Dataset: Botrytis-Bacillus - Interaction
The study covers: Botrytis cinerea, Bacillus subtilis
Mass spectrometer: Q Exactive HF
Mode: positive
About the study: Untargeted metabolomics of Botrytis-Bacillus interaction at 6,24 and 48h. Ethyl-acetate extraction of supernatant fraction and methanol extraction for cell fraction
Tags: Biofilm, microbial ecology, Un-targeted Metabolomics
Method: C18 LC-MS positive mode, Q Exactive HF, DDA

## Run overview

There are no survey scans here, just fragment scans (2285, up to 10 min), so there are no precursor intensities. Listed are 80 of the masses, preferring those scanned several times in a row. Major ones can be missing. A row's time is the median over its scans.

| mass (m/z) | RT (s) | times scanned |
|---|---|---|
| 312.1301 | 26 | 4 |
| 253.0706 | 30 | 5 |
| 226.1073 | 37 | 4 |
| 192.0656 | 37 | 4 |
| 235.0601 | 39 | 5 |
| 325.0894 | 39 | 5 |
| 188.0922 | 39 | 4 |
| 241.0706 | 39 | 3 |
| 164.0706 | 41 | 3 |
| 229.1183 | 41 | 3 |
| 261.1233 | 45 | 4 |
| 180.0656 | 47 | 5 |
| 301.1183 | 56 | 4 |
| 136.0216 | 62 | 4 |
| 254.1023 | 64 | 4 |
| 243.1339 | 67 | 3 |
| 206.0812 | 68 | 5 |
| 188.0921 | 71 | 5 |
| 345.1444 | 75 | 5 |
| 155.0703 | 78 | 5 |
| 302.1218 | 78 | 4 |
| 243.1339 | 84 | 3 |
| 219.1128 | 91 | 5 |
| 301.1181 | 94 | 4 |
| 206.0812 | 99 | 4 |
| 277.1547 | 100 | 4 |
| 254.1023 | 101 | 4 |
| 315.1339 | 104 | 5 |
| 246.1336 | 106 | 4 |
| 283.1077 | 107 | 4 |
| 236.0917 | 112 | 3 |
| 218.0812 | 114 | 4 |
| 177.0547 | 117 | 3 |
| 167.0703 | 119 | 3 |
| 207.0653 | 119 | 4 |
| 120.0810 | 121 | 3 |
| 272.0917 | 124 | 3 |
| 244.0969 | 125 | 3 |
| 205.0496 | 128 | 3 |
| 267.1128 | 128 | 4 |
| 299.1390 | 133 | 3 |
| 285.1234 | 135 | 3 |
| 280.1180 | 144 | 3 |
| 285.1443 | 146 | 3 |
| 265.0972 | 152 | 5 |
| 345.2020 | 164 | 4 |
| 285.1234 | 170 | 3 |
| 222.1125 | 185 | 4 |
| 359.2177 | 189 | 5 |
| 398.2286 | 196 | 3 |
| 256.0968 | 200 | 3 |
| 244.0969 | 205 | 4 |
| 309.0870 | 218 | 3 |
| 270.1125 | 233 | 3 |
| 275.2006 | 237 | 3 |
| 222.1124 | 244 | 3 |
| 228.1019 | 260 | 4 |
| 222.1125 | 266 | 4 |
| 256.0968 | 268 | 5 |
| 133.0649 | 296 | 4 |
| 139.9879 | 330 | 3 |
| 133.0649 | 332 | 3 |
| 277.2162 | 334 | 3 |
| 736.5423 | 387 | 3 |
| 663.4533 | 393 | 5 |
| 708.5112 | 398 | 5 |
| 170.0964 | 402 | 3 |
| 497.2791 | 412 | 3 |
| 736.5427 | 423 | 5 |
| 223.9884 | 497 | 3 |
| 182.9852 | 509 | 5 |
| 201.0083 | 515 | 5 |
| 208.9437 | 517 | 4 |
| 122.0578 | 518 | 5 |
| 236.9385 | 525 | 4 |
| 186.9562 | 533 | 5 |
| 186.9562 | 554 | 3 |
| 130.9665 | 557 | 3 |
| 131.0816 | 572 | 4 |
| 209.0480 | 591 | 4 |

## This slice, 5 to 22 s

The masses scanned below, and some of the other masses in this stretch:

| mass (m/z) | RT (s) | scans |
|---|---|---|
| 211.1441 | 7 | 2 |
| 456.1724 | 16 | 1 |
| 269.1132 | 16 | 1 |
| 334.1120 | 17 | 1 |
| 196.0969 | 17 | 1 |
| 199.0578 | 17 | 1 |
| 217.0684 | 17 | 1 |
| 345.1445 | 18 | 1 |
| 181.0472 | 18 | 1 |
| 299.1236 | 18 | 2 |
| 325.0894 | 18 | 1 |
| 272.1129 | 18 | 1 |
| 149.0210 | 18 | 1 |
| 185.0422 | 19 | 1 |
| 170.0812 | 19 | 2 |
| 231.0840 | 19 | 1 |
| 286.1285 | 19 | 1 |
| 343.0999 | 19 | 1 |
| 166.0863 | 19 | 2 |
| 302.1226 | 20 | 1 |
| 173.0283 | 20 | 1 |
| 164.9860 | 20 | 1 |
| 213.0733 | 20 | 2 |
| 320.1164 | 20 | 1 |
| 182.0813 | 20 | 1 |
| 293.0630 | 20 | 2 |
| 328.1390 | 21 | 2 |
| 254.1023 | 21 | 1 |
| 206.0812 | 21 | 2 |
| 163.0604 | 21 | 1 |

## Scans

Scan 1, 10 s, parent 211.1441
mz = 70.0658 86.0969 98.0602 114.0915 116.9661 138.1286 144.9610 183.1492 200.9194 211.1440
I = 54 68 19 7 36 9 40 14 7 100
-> Losses from the precursor: CO to 183.1492. [M+H]+ of C11H18N2O2; probably Cyclo(proline-leucine), CC(C)CC1NC(=O)C2CCCN2C1=O or a near isomer. Confidence 0.75. Class: Carboxylic acids and derivatives.
Chance of each structure for C11H18N2O2 [M+H]+: Cyclo(proline-leucine), CC(C)CC1NC(=O)C2CCCN2C1=O 0.40 | not listed 0.60

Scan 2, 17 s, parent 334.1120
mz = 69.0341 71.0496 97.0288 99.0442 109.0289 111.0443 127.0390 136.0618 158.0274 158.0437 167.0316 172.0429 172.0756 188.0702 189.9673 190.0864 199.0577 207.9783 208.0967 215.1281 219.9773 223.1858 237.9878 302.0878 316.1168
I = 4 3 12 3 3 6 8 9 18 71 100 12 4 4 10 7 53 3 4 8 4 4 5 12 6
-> Likely formula C12H17N5O5 ([M+Na]+, ion C12H17N5NaO5+). This ion alone may not settle the call. Confidence 0.76.

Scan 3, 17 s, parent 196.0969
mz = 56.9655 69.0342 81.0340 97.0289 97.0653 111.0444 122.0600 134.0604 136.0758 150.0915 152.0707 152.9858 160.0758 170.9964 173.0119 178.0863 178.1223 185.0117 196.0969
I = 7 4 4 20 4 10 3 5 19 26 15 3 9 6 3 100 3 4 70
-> The ion is C10H14NO3+. Confidence 1.00.
Chance of each structure for C10H13NO3 [M+H]+: 2-(4-hydroxyanilino)butanoic acid, CCC(Nc1ccc(O)cc1)C(=O)O 0.05 | 3-(4-hydroxyanilino)butanoic acid, CC(CC(=O)O)Nc1ccc(O)cc1 0.05 | 2-(4-hydroxyanilino)-2-methylpropanoic acid, CC(C)(Nc1ccc(O)cc1)C(=O)O 0.03 | not listed 0.87

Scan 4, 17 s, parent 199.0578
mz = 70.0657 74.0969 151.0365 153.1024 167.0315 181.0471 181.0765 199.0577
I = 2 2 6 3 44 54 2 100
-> Losses from the precursor: H2O to 181.0471, CH4O to 167.0315. Likely formula C7H12O5 ([M+Na]+, ion C7H12NaO5+). Confidence 0.86.

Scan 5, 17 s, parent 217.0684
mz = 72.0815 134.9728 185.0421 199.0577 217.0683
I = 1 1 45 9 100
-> Likely formula C7H14O6 ([M+Na]+, ion C7H14NaO6+). Confidence 0.99.
Chance of each structure for C7H14O6 [M+Na]+: Methyl beta-galactoside, COC1OC(CO)C(O)C(O)C1O 0.06 | methyl alpha-fructofuranoside, COC1(CO)OC(CO)C(O)C1O 0.03 | 3-O-Methyl-d-glucose, COC(C(O)C=O)C(O)C(O)CO 0.03 | not listed 0.88

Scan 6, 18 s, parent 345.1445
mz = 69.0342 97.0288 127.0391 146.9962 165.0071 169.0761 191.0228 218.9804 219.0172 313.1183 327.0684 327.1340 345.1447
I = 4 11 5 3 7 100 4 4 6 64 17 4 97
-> Likely formula C18H20N2O5 ([M+H]+, ion C18H21N2O5+). Confidence 0.85.

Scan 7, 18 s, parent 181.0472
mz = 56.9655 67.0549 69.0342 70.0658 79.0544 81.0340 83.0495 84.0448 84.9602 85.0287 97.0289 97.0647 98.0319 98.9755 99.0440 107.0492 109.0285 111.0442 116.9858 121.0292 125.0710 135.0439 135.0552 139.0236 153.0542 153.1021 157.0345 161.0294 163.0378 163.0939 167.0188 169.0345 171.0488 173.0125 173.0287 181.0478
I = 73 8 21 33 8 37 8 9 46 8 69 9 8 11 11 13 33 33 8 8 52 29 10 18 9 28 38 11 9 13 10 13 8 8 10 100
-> Losses from the precursor: H2O to 163.0378. By mass alone: 111.0442 C6H7O2+, 109.0285 C6H5O2+, 99.0440 C5H7O2+, 97.0289 C5H5O2+, 81.0340 C5H5O+. No formula scored well. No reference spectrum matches.

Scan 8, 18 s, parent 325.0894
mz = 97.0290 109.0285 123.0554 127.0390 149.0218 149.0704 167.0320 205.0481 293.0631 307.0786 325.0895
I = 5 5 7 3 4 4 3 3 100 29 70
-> Likely formula C13H18O8 ([M+Na]+, ion C13H18NaO8+). Confidence 0.94.

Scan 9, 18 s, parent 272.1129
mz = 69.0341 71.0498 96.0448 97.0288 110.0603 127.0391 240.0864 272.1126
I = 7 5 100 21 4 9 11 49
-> The ion is C12H18NO6+. Confidence 0.99. Class: Organooxygen compounds.
Chance of each structure: COC1OC(C[n+]2cccc(O)c2)C(O)C(O)C1O as [M]+ (in silico) 0.12 | COC1OC(CO)C(O)C(O)C1n1ccc(=O)cc1 as [M+H]+ 0.09 | 6-(hydroxymethyl)-2-methoxy-5-pyridin-2-yloxyoxane-3,4-diol, COC1OC(CO)C(Oc2ccccn2)C(O)C1O as [M+H]+ 0.04 | not listed 0.75

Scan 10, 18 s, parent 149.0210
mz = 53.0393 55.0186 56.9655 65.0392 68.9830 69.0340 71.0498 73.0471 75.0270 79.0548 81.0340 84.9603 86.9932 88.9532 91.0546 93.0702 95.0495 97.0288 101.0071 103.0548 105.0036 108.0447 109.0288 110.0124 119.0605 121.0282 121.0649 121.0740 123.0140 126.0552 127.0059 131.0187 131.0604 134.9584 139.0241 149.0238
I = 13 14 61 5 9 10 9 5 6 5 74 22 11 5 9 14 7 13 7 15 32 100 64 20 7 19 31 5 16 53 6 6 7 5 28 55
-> By mass alone: 109.0288 C6H5O2+, 97.0288 C5H5O2+, 81.0340 C5H5O+, 69.0340 C4H5O+, 65.0392 C5H5+. No formula scored well. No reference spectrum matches.

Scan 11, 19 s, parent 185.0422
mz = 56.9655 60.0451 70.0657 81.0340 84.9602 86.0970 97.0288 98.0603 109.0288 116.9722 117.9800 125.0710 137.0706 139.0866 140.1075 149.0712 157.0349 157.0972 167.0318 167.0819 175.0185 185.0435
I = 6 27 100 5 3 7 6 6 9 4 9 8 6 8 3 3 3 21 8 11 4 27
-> No formula scored well. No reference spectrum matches.

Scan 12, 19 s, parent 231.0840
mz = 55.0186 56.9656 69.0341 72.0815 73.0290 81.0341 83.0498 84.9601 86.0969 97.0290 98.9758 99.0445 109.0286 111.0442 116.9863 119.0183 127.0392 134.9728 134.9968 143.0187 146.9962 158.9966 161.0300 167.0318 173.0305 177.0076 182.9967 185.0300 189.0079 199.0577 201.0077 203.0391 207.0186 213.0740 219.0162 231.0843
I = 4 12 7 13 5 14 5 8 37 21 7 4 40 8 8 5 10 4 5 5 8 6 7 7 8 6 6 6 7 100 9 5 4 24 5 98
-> Losses from the precursor: H2O to 213.0740, CH4O to 199.0577. By mass alone: 81.0341 C5H5O+, 73.0290 C3H5O2+, 69.0341 C4H5O+. No formula scored well. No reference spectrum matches.

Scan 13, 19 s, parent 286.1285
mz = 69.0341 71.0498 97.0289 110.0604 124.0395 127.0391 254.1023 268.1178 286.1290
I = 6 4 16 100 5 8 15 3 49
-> Likely formula C13H19NO6 ([M+H]+, ion C13H20NO6+). Confidence 0.98.
Chance of each structure for C13H19NO6 [M+H]+: COC1C(CO)OC(Oc2ccc(N)cc2)C(O)C1O 0.05 | 2-(4-aminophenoxy)-6-(methoxymethyl)oxane-3,4,5-triol, COCC1OC(Oc2ccc(N)cc2)C(O)C(O)C1O 0.04 | COC1C(O)C(CO)OC(Oc2ccc(N)cc2)C1O 0.04 | not listed 0.87

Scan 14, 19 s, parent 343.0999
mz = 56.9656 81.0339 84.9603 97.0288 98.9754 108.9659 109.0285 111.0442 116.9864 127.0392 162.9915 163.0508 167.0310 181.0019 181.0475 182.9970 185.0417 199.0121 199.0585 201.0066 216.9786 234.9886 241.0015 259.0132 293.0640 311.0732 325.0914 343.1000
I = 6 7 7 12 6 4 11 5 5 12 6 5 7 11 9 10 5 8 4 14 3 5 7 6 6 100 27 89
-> Likely formula C13H20O9 ([M+Na]+, ion C13H20NaO9+).

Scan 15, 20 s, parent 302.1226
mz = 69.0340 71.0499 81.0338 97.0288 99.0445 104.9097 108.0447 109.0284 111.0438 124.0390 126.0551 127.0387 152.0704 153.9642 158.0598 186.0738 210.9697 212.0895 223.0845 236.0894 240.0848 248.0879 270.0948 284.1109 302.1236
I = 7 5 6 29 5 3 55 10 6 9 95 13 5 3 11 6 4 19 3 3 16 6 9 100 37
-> By mass alone: 126.0551 C6H8NO2+, 109.0284 C6H5O2+, 108.0447 C6H6NO+, 97.0288 C5H5O2+, 69.0340 C4H5O+. No formula scored well. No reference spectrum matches.

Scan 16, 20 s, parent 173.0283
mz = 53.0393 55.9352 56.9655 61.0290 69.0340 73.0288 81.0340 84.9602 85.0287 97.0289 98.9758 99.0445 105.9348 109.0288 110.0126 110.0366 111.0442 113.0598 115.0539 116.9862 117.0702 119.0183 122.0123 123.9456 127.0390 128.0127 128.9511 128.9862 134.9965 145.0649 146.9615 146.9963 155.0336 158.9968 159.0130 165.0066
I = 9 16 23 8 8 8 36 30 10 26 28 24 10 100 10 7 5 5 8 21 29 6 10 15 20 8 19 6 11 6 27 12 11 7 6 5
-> Likely inorganic or metal-containing ion. A better scan would help confirm this. Confidence 0.78.

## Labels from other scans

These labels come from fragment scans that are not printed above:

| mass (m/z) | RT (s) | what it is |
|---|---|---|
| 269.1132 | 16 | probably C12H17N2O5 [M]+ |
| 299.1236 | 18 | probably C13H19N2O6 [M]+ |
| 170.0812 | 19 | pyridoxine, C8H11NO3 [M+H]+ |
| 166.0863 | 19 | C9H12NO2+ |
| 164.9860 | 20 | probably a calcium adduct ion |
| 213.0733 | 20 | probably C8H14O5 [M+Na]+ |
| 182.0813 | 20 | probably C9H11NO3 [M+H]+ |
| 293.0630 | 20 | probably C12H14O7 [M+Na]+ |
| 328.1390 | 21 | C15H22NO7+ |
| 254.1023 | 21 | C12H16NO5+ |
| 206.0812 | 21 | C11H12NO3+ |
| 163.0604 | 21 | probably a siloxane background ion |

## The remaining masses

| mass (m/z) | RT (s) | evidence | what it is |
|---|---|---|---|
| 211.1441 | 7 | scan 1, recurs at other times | likely Cyclo(proline-leucine) or an isomer, C11H18N2O2 [M+H]+ (perhaps background, or a peak's tail) |
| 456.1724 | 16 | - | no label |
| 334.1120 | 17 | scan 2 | probably C12H17N5O5 [M+Na]+ |
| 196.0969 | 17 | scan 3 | C10H14NO3+ |
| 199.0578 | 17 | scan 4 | probably C7H12O5 [M+Na]+ |
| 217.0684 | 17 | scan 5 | probably C7H14O6 [M+Na]+ |
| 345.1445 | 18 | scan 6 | probably C18H20N2O5 [M+H]+ |
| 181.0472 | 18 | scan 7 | no label |
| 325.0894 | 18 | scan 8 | probably C13H18O8 [M+Na]+ |
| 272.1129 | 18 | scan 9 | C12H18NO6+ |
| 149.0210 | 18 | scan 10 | no label |
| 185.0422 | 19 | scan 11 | no label |
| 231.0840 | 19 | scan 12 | no label |
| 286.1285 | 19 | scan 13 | probably C13H19NO6 [M+H]+ |
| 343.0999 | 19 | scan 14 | probably C13H20O9 [M+Na]+ |
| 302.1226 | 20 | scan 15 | no label |
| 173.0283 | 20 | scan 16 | probably an inorganic or metal-containing ion |
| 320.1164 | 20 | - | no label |